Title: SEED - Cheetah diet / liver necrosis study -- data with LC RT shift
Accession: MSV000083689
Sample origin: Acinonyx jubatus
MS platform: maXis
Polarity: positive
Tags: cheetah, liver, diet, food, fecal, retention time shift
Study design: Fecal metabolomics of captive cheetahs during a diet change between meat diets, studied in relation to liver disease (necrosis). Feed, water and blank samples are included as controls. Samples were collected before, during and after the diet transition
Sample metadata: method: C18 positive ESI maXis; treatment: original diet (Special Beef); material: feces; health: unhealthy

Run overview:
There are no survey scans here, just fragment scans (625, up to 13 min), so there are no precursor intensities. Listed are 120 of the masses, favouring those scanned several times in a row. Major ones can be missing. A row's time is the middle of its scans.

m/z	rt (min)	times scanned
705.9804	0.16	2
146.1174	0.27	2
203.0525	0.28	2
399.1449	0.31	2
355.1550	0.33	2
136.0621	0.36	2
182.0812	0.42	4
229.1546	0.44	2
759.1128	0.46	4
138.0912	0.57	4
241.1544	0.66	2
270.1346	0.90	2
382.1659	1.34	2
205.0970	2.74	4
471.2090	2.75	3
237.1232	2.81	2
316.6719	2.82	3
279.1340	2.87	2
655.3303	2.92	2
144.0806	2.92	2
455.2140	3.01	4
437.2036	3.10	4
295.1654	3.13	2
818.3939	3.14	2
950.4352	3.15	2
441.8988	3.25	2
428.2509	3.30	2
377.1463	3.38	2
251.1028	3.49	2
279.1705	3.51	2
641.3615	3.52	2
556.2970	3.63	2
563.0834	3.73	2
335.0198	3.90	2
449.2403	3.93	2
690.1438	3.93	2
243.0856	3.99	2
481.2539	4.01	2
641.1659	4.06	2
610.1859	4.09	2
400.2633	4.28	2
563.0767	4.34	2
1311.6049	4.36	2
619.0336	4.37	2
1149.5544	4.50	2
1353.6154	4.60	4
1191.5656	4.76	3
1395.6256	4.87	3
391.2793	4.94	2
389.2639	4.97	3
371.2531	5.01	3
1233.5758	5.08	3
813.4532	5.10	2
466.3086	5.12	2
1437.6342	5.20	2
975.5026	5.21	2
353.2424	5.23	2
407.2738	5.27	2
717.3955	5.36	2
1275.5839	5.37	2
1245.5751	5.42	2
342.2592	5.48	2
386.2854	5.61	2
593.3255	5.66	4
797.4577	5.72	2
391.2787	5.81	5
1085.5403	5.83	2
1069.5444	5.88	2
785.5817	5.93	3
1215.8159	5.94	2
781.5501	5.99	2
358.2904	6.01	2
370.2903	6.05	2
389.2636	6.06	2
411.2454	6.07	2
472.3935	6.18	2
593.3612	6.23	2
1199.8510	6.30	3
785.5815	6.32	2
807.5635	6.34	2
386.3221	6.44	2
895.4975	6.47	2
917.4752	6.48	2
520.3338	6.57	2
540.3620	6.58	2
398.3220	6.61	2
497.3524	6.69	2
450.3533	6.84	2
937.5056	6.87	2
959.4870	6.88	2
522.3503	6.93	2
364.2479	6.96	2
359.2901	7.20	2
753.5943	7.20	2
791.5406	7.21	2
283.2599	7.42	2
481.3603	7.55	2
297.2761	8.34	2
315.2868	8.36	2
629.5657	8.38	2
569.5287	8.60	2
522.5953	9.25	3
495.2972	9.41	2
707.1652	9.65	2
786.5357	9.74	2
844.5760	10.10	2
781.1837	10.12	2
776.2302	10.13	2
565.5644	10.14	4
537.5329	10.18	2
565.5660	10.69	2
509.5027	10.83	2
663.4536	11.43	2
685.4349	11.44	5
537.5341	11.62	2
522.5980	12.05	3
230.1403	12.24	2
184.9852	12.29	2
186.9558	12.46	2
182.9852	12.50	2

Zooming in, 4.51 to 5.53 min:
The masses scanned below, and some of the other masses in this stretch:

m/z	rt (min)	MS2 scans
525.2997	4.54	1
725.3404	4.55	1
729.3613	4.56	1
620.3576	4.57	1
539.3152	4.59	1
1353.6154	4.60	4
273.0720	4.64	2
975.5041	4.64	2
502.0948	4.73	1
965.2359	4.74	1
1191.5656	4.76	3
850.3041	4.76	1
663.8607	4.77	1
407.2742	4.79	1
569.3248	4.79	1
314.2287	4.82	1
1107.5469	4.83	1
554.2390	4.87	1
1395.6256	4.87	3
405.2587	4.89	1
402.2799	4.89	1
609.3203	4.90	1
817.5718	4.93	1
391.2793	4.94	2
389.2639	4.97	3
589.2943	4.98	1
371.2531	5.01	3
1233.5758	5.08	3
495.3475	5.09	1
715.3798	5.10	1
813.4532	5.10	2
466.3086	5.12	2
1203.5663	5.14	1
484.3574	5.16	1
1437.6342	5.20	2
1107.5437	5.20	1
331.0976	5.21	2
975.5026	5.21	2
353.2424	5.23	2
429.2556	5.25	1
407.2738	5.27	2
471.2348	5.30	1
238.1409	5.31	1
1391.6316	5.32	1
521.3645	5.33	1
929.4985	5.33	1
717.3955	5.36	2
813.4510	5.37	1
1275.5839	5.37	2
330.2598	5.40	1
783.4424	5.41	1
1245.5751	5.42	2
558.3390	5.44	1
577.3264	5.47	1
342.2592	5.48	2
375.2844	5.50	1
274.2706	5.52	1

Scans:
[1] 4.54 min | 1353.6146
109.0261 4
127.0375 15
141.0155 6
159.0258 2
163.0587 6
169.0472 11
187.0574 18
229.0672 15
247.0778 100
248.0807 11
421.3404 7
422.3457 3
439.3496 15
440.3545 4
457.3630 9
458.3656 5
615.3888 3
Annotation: Ion formula C63H101O31+; adduct and structure open. (p = 0.90). Class: Organooxygen compounds.
Fragment ions: 127.0375: C6H7O3+ | 163.0587: C6H11O5+ | 169.0472: C8H9O4+ | 187.0574: C8H11O5+ | 229.0672: C10H13O6+ | 247.0778: C10H15O7+ | 421.3404: C30H45O+ | 457.3630: C30H49O3+

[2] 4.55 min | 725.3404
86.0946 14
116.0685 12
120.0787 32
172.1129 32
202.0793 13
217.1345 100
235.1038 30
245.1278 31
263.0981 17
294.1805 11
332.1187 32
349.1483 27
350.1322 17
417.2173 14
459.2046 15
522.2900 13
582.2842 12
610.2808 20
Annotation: Best ion formula, uncertain: C36H49N6O10+. This scan alone may not settle the call. (p = 0.69).
Fragment ions: 86.0946: C5H12N+ | 120.0787: C8H10N+ | 172.1129: C12H14N+ | 217.1345: C13H17N2O+ | 235.1038: C7H15N4O5+ | 245.1278: C14H17N2O2+ | 263.0981: C8H15N4O6+ | 294.1805: C15H24N3O3+

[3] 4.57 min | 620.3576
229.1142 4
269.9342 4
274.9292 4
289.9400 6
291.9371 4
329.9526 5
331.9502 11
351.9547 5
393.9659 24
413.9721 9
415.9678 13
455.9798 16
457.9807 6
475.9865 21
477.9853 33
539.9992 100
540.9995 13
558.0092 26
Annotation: Best ion formula, uncertain: C31H50N5O8+. This scan alone may not settle the call. Much of the strong signal is not assigned to this ion.

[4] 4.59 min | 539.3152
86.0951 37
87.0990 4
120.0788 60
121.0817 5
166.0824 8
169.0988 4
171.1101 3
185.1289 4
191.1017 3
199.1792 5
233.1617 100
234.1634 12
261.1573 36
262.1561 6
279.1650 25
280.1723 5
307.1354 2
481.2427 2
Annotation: Ion formula C30H43N4O5+; adduct and structure open. (p = 1.00). Class: Polypeptides.
Fragment ions: 86.0951: C5H12N+ | 120.0788: C8H10N+ | 166.0824: C4H12N3O4+ | 199.1792: C11H23N2O+ | 279.1650: C10H23N4O5+

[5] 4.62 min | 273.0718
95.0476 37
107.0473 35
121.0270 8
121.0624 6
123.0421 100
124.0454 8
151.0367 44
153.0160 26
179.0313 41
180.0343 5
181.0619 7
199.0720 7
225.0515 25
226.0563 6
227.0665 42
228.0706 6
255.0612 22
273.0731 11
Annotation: Tentatively BIDD:ER0071, O=C1c2c(O)cc(O)cc2OCC1c1ccc(O)cc1 (C15H12O5, [M+H]+). (p = 0.51). Class: Isoflavonoids.
Fragment ions: 95.0476: C6H7O+ | 107.0473: C7H7O+ | 121.0270: C7H5O2+ | 123.0421: C7H7O2+ | 151.0367: C8H7O3+ | 153.0160: C7H5O4+ | 179.0313: C9H7O4+ (loss of C6H6O) | 225.0515: C14H9O3+ (loss of CH4O2) | 255.0612: C15H11O4+ (loss of H2O) | 273.0731: C15H13O5+ (precursor)
Candidates for C15H12O5 [M+H]+, with the chance of each: 0.51 BIDD:ER0071, O=C1c2c(O)cc(O)cc2OCC1c1ccc(O)cc1 | 0.18 6-Hydroxydihydrodaidzein, O=C1c2cc(O)c(O)cc2OCC1c1ccc(O)cc1 | 0.05 8-Hydroxydihydrodaidzein, O=C1c2ccc(O)c(O)c2OCC1c1ccc(O)cc1 | 0.04 7,8-dihydroxy-3-(4-hydroxyphenyl)-3,4-dihydrochromen-2-one, O=C1Oc2c(ccc(O)c2O)CC1c1ccc(O)cc1 | 0.22 none of these

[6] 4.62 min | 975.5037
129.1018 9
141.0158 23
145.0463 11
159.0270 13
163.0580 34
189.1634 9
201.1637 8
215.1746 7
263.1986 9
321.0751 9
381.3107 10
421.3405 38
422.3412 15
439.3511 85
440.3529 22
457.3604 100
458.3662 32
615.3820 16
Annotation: Likely formula C48H78O20 ([M+H]+, ion C48H79O20+). (p = 0.93).
Fragment ions: 159.0270: C6H7O5+ | 163.0580: C6H11O5+ | 189.1634: C14H21+ | 201.1637: C15H21+ | 263.1986: C17H27O2+ | 321.0751: C19H13O5+ | 381.3107: C27H41O+ | 421.3405: C30H45O+ | 439.3511: C30H47O2+ | 615.3820: C36H55O8+

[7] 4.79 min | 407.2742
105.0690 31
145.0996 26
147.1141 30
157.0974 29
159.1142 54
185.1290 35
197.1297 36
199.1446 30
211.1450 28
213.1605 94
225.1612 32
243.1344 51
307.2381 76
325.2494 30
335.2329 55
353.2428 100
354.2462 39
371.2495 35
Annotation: Tentatively 3-alpha-7-beta-12-keto, CC(CCC(=O)O)C1CCC2C3C(O)CC4CC(O)CCC4(C)C3CC(=O)C12C (C24H38O5, [M+H]+). (p = 0.66). Class: Steroids and steroid derivatives.
Fragment ions: 105.0690: C8H9+ | 145.0996: C11H13+ | 197.1297: C15H17+ | 211.1450: C16H19+ | 213.1605: C16H21+ | 307.2381: C23H31+ | 325.2494: C23H33O+ | 335.2329: C24H31O+ | 353.2428: C24H33O2+ (loss of 3 H2O)
Candidates for C24H38O5 [M+H]+, with the chance of each: 0.66 3-alpha-7-beta-12-keto, CC(CCC(=O)O)C1CCC2C3C(O)CC4CC(O)CCC4(C)C3CC(=O)C12C | 0.05 CC(CCC(=O)O)C1CC(=O)C2C3CCC4CC(O)CCC4(C)C3CC(O)C12C | 0.29 none of these

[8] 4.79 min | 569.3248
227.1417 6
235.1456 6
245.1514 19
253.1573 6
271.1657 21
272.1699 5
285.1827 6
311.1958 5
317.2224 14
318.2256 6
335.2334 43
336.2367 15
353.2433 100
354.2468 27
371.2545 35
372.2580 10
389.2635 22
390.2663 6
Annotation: Likely formula C30H48O10 ([M+H]+, ion C30H49O10+). Much of the strong signal is not assigned to this ion.

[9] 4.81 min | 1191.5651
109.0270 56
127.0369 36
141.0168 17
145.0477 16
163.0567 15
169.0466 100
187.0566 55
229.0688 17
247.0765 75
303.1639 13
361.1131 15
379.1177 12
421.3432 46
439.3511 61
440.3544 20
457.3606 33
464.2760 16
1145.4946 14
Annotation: Likely formula C57H90O26 ([M+H]+, ion C57H91O26+). (p = 0.90).
Fragment ions: 109.0270: C6H5O2+ | 127.0369: C6H7O3+ | 141.0168: C6H5O4+ | 145.0477: C6H9O4+ | 229.0688: C10H13O6+ | 247.0765: C17H11O2+ | 361.1131: C15H21O10+ | 421.3432: C30H45O+ | 439.3511: C30H47O2+ | 457.3606: C30H49O3+

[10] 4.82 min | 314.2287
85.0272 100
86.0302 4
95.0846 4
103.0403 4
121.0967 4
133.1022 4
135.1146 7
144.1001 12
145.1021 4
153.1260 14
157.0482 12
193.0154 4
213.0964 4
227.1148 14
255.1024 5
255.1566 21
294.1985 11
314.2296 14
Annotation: Ion formula C17H32NO4+; adduct and structure open. (p = 1.00).
Fragment ions: 85.0272: C4H5O2+ | 95.0846: C7H11+ | 133.1022: C10H13+ | 135.1146: C10H15+ | 144.1001: C7H14NO2+ | 153.1260: C10H17O+ | 157.0482: C7H9O4+ | 255.1566: C14H23O4+ (loss of C3H9N) | 314.2296: C17H32NO4+ (precursor)

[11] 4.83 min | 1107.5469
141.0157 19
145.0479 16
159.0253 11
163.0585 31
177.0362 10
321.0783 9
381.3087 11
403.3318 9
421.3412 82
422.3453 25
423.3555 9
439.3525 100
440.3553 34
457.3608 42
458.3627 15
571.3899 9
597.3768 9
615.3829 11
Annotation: [M+H]+ of C53H86O24; a weak lead is Soyasaponin A2, CC1(C)CC2C3=CCC4C5(C)CCC(OC6OC(C(=O)O)C(O)C(O)C6OC6OC(CO)C(O)C(O)C6O)C(C)(CO)C5CCC4(C)C3(C)CCC2(C)C(OC2OCC(O)C(OC3OC(CO)C(O)C(O)C3O)C2O)C1O or something close to it. (p = 0.56).
Fragment ions: 145.0479: C6H9O4+ | 163.0585: C6H11O5+ | 403.3318: C30H43+ | 421.3412: C30H45O+ | 439.3525: C30H47O2+ | 457.3608: C30H49O3+ | 615.3829: C36H55O8+

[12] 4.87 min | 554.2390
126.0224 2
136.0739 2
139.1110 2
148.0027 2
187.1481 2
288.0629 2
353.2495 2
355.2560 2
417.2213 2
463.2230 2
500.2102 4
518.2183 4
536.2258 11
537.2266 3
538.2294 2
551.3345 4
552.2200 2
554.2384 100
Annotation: Mass differences fit H2O to 536.2258, 2 H2O to 518.2183, 3 H2O to 500.2102. No formula scored well. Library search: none.

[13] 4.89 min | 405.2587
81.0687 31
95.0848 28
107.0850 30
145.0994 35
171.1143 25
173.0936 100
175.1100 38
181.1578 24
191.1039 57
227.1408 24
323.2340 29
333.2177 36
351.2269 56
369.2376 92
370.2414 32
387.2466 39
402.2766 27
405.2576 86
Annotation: Likely formula C24H36O5 ([M+H]+, ion C24H37O5+). (p = 0.88). Class: Steroids and steroid derivatives.
Fragment ions: 81.0687: C6H9+ | 95.0848: C7H11+ | 107.0850: C8H11+ | 145.0994: C11H13+ | 171.1143: C13H15+ | 173.0936: C12H13O+ | 175.1100: C12H15O+ | 181.1578: C12H21O+ | 191.1039: C12H15O2+ | 227.1408: C16H19O+ | 323.2340: C23H31O+ | 333.2177: C24H29O+ | 351.2269: C24H31O2+ (loss of 3 H2O) | 369.2376: C24H33O3+ (loss of 2 H2O) | 405.2576: C24H37O5+ (precursor)
Candidates for C24H36O5 [M+H]+, with the chance of each: 0.09 7beta-hydroxy-3,12-dioxo-5beta-cholan-24-oate, CC(CCC(=O)O)C1CCC2C3C(O)CC4CC(=O)CCC4(C)C3CC(=O)C12C | 0.04 3alpha-Hydroxy-11,12-dioxo-5beta-cholan-24-oic Acid, CC(CCC(=O)O)C1CCC2C3CCC4CC(O)CCC4(C)C3C(=O)C(=O)C12C | 0.87 none of these

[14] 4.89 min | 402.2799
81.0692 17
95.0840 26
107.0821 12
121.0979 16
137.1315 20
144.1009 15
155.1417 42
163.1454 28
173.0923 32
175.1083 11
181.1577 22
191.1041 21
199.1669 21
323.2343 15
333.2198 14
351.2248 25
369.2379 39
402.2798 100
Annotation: Likely formula C21H39NO6 ([M+H]+, ion C21H40NO6+). This scan alone may not settle the call. (p = 0.74).
Fragment ions: 81.0692: C6H9+ | 95.0840: C7H11+ | 137.1315: C10H17+ | 144.1009: C7H14NO2+ | 155.1417: C10H19O+ | 181.1577: C12H21O+ | 191.1041: C12H15O2+ | 199.1669: C12H23O2+ | 402.2798: C21H40NO6+ (precursor)

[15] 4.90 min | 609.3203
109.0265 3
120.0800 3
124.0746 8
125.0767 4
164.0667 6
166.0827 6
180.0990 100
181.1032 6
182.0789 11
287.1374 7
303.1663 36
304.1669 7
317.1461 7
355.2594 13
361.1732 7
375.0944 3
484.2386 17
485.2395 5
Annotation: Likely formula C33H44N4O7 ([M+H]+, ion C33H45N4O7+). (p = 0.84). Class: Tetrapyrroles and derivatives.
Fragment ions: 124.0746: C7H10NO+ | 164.0667: C4H10N3O4+ | 166.0827: C4H12N3O4+ | 484.2386: C26H34N3O6+

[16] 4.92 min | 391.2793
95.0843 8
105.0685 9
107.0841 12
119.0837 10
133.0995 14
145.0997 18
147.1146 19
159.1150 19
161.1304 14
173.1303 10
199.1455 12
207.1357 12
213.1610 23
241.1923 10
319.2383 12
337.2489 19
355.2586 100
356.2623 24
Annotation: [M+H-H2O]+ of C24H40O5; probably cholic acid, CC(CCC(=O)O)C1CCC2C3C(O)CC4CC(O)CCC4(C)C3CC(O)C12C or a near isomer. (p = 0.74). Class: Steroids and steroid derivatives.
Fragment ions: 95.0843: C7H11+ | 105.0685: C8H9+ | 107.0841: C8H11+ | 119.0837: C9H11+ | 133.0995: C10H13+ | 145.0997: C11H13+ | 147.1146: C11H15+ | 159.1150: C12H15+ | 161.1304: C12H17+ | 173.1303: C13H17+ | 199.1455: C15H19+ | 207.1357: C13H19O2+ | 213.1610: C16H21+ | 241.1923: C18H25+ | 319.2383: C24H31+ | 337.2489: C24H33O+ (loss of 3 H2O) | 355.2586: C24H35O2+ (loss of 2 H2O)
Candidates, with the chance of each: 0.35 cholic acid, CC(CCC(=O)O)C1CCC2C3C(O)CC4CC(O)CCC4(C)C3CC(O)C12C as [M+H-H2O]+ | 0.04 CC(CCC(=O)O)C1CCC2C3CCC4CC(O)CCC4(C)C34OC4CC12C as [M+H]+ | 0.04 3beta-Hydroxy-11-oxo-5beta-cholan-24-oic Acid, CC(CCC(=O)O)C1CCC2C3CCC4CC(O)CCC4(C)C3C(=O)CC12C as [M+H]+ | 0.04 CC(CCC(=O)O)C1CCC2C3C(O)CC4CC(O)CCC4(C)C3C(O)CC12C as [M+H-H2O]+ | 0.04 3alpha,12alpha,15alpha-Trihydroxy-5beta-cholan-24-oic Acid, CC(CCC(=O)O)C1CC(O)C2C3CCC4CC(O)CCC4(C)C3CC(O)C12C as [M+H-H2O]+ | 0.49 none of these

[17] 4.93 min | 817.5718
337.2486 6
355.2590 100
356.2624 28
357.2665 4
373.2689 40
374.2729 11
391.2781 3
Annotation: Comes out with scan 16, and together they fit one molecule, C24H40O5, as [M+H-H2O]+ there and [2M+H]+ here. So this ion is probably C48H81O10+.
Fragment ions: 337.2486: C24H33O+ | 355.2590: C24H35O2+ | 373.2689: C24H37O3+

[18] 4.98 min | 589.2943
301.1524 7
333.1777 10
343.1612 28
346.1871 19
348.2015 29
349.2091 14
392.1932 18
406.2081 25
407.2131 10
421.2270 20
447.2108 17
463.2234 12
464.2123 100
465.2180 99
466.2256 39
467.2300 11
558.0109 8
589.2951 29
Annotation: Likely formula C33H40N4O6 ([M+H]+, ion C33H41N4O6+). (p = 0.85). Class: Tetrapyrroles and derivatives.
Fragment ions: 392.1932: C23H26N3O3+ | 447.2108: C28H31O5+ | 464.2123: C26H30N3O5+ | 465.2180: C30H29N2O3+ | 466.2256: C27H32NO6+ | 589.2951: C33H41N4O6+ (precursor)
Candidates for C33H40N4O6 [M+H]+, with the chance of each: 0.13 CC=C1C(=CC2=NC(=Cc3[nH]c(CC4NC(=O)C(CC)=C4C)c(C)c3CCC(=O)O)C(CCC(=O)O)=C2C)NC(=O)C1C (in silico) | 0.87 none of these

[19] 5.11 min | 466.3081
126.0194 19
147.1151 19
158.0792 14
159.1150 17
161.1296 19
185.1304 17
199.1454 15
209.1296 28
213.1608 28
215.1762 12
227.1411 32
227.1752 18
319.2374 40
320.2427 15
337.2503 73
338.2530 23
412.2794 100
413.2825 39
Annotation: Mass differences fit 3 H2O to 412.2794. Tentative formulas, best first: C25H44N3O3S+, score 0.10. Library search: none.

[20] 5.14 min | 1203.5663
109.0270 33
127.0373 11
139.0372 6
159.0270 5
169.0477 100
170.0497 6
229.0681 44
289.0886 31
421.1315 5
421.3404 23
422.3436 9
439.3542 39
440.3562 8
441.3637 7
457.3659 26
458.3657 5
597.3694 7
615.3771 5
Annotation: Ion formula C58H91O26+; adduct and structure open. (p = 0.99).
Fragment ions: 109.0270: C6H5O2+ | 127.0373: C6H7O3+ | 139.0372: C7H7O3+ | 159.0270: C6H7O5+ | 169.0477: C8H9O4+ | 229.0681: C10H13O6+ | 289.0886: C12H17O8+ | 421.3404: C30H45O+ | 439.3542: C30H47O2+ | 457.3659: C30H49O3+

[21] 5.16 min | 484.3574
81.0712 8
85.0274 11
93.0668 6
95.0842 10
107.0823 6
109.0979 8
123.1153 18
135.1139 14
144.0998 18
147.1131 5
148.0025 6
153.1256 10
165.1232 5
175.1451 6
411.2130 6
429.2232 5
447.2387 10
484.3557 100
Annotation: Best ion formula, uncertain: C27H50NO6+. This scan alone may not settle the call.

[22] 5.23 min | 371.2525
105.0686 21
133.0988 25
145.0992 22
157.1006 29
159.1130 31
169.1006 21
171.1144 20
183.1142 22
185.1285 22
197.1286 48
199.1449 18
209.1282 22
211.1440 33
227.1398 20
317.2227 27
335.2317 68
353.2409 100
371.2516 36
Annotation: Mass differences fit H2O to 353.2409, 2 H2O to 335.2317, 3 H2O to 317.2227. Tentative formulas, best first: C19H35N2O5+, score 0.78. If right, neutral C19H34N2O5, [M+H]+. If C19H35N2O5+: fragment formulas: 353.2409 C19H33N2O4+, 335.2317 C19H31N2O3+, 317.2227 C19H29N2O2+, 211.1440 C11H19N2O2+, 209.1282 C11H17N2O2+, 199.1449 C10H19N2O2+, 197.1286 C10H17N2O2+, 185.1285 C9H17N2O2+, 171.1144 C13H15+, 169.1006 C13H13+, 159.1130 C7H15N2O2+, 157.1006 C12H13+, 145.0992 C11H13+, 133.0988 C10H13+, 105.0686 C8H9+. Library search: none.

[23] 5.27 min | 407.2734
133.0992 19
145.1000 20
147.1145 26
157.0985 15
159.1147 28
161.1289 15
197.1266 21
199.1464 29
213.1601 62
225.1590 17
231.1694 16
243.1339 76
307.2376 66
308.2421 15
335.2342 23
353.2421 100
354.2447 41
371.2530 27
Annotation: Tentatively 3-alpha-7-beta-12-keto, CC(CCC(=O)O)C1CCC2C3C(O)CC4CC(O)CCC4(C)C3CC(=O)C12C (C24H38O5, [M+H]+). (p = 0.66). Class: Steroids and steroid derivatives.
Fragment ions: 133.0992: C10H13+ | 145.1000: C11H13+ | 147.1145: C11H15+ | 159.1147: C12H15+ | 199.1464: C15H19+ | 307.2376: C23H31+ | 335.2342: C24H31O+ | 353.2421: C24H33O2+ (loss of 3 H2O) | 371.2530: C24H35O3+ (loss of 2 H2O)
Candidates for C24H38O5 [M+H]+, with the chance of each: 0.66 3-alpha-7-beta-12-keto, CC(CCC(=O)O)C1CCC2C3C(O)CC4CC(O)CCC4(C)C3CC(=O)C12C | 0.05 CC(CCC(=O)O)C1CC(=O)C2C3CCC4CC(O)CCC4(C)C3CC(O)C12C | 0.29 none of these

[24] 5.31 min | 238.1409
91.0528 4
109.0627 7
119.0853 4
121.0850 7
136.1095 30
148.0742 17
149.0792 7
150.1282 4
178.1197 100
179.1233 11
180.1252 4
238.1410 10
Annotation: Ion formula C13H20NO3+; adduct and structure open. This scan alone may not settle the call. Much of the strong signal is not assigned to this ion.

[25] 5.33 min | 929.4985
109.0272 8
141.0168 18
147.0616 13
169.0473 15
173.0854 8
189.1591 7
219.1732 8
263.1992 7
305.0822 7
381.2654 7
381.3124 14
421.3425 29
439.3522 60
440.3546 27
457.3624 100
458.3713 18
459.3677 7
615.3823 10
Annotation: Best ion formula, uncertain: C47H75O18+. The selected precursor is its M+2 isotope peak. (p = 0.52)

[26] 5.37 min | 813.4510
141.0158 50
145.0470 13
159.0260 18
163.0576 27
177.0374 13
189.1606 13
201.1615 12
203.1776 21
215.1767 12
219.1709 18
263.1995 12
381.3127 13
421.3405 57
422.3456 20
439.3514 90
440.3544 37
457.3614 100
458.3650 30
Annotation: [M+H]+ of C42H68O15; a weak lead is Kudzusaponin SA1, CC1(C)CC2C3=CCC4C5(C)CCC(OC6OC(C(=O)O)C(O)C(O)C6OC6OC(CO)C(O)C(O)C6O)C(C)(CO)C5CCC4(C)C3(C)CCC2(C)C(O)C1O or something close to it. (p = 0.52).
Fragment ions: 177.0374: C6H9O6+ | 201.1615: C15H21+ | 203.1776: C15H23+ | 215.1767: C16H23+ | 263.1995: C17H27O2+ | 381.3127: C27H41O+ | 421.3405: C30H45O+ | 439.3514: C30H47O2+ | 457.3614: C30H49O3+
Candidates for C42H68O15 [M+H]+, with the chance of each: 0.35 Kudzusaponin SA1, CC1(C)CC2C3=CCC4C5(C)CCC(OC6OC(C(=O)O)C(O)C(O)C6OC6OC(CO)C(O)C(O)C6O)C(C)(CO)C5CCC4(C)C3(C)CCC2(C)C(O)C1O | 0.04 CC1(CO)CCC2(CO)C(O)CC3(C)C(=CCC4C5(C)CCC(OC6OC(C(=O)O)C(O)C(OC7OC(CO)C(O)C(O)C7O)C6O)C(C)(C)C5CCC43C)C2C1 | 0.04 CC1(CO)CC(O)C2(C)CCC3(C)C(=CCC4C5(C)CCC(OC6OC(C(=O)O)C(O)C(O)C6OC6OC(CO)C(O)C(O)C6O)C(C)(CO)C5CCC43C)C2C1 | 0.57 none of these

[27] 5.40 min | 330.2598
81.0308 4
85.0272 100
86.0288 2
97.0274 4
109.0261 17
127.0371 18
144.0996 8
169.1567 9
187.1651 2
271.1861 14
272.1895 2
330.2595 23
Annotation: Ion formula C18H36NO4+; adduct and structure open. (p = 1.00).
Fragment ions: 85.0272: C4H5O2+ | 109.0261: C6H5O2+ | 127.0371: C6H7O3+ | 144.0996: C7H14NO2+ | 169.1567: C11H21O+ | 330.2595: C18H36NO4+ (precursor)

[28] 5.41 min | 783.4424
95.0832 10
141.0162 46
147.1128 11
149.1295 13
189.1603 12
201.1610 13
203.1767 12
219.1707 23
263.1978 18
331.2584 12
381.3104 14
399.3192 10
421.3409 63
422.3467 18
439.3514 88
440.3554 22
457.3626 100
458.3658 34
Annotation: Likely formula C41H66O14 ([M+H]+, ion C41H67O14+). (p = 0.95).
Fragment ions: 141.0162: C6H5O4+ | 201.1610: C15H21+ | 203.1767: C15H23+ | 263.1978: C17H27O2+ | 331.2584: C22H35O2+ | 381.3104: C27H41O+ | 421.3409: C30H45O+ | 439.3514: C30H47O2+ | 457.3626: C30H49O3+

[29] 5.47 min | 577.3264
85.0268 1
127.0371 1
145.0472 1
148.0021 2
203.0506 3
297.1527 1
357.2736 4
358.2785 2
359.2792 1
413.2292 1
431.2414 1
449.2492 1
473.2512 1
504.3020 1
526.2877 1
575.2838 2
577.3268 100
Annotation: Best ion formula, uncertain: C30H50NaO9+. Another ion of the same compound would help confirm this. (p = 0.69).
Fragment ions: 297.1527: C12H25O8+ | 413.2292: C23H34NaO5+ | 431.2414: C23H36NaO6+ | 577.3268: C30H50NaO9+ (precursor)

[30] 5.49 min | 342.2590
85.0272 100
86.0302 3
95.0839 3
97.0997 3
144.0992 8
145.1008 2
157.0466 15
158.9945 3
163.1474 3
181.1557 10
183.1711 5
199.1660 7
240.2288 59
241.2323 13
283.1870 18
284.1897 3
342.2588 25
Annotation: Ion formula C19H36NO4+; adduct and structure open. (p = 1.00). Class: Fatty Acyls.
Fragment ions: 85.0272: C4H5O2+ | 240.2288: C15H30NO+ | 283.1870: C16H27O4+ (loss of C3H9N) | 342.2588: C19H36NO4+ (precursor)

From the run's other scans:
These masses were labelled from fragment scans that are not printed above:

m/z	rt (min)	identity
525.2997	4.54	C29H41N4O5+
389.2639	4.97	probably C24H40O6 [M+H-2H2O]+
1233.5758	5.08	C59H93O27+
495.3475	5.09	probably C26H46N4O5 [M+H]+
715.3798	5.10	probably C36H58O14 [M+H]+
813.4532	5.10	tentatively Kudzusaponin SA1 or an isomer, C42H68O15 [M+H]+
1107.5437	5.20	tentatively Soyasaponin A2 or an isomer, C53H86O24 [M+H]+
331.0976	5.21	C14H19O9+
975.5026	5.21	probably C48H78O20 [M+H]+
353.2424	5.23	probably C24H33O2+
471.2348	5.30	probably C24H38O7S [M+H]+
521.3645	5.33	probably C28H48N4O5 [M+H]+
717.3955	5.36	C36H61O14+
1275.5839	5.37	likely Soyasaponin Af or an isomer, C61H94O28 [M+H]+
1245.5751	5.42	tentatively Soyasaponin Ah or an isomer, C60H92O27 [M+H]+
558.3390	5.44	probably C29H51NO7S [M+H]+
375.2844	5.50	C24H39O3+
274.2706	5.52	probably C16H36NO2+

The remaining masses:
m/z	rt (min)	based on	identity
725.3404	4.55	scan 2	tentatively C36H49N6O10+
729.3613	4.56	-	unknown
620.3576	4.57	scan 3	tentatively C31H50N5O8+ (the spectrum may be mixed)
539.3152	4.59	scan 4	C30H43N4O5+
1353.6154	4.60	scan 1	C63H101O31+
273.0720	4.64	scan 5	tentatively BIDD:ER0071, C15H12O5 [M+H]+
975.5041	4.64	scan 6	probably C48H78O20 [M+H]+
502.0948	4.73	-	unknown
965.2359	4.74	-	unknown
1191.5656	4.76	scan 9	probably C57H90O26 [M+H]+
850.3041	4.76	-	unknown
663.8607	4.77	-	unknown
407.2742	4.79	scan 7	tentatively 3-alpha-7-beta-12-keto, C24H38O5 [M+H]+
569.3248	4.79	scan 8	probably C30H48O10 [M+H]+ (the spectrum may be mixed)
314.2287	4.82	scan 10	C17H32NO4+
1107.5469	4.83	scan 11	tentatively Soyasaponin A2 or an isomer, C53H86O24 [M+H]+
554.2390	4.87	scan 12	unknown
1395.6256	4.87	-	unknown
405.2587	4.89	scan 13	probably C24H36O5 [M+H]+
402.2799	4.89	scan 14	probably C21H39NO6 [M+H]+
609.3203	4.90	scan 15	probably C33H44N4O7 [M+H]+
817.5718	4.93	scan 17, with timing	probably [2M+H]+ of the molecule that gives 391.2793 (likely cholic acid or an isomer)
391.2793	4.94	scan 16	likely cholic acid or an isomer, C24H40O5 [M+H-H2O]+
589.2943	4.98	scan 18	probably C33H40N4O6 [M+H]+
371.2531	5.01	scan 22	unknown
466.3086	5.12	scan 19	unknown
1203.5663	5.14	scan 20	C58H91O26+
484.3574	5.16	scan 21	tentatively C27H50NO6+
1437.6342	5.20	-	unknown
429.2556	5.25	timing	probably [M+Na]+ of the molecule that gives 407.2738 (tentatively 3-alpha-7-beta-12-keto)
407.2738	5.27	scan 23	tentatively 3-alpha-7-beta-12-keto, C24H38O5 [M+H]+
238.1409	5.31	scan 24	probably C13H20NO3+ (the spectrum may be mixed)
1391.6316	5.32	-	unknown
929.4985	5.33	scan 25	perhaps an isotope peak of C47H75O18+
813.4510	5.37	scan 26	tentatively Kudzusaponin SA1 or an isomer, C42H68O15 [M+H]+
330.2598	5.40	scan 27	C18H36NO4+
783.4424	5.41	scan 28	probably C41H66O14 [M+H]+
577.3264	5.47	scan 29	tentatively C30H50NaO9+
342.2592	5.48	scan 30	C19H36NO4+

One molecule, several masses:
- At 4.94 min, 2 masses probably come from one molecule, likely cholic acid or an isomer (C24H40O5): 391.2793 [M+H-H2O]+ and 817.5718 [2M+H]+.
- At 5.27 min, 2 masses probably come from one molecule, tentatively 3-alpha-7-beta-12-keto (C24H38O5): 407.2738 [M+H]+ and 429.2556 [M+Na]+.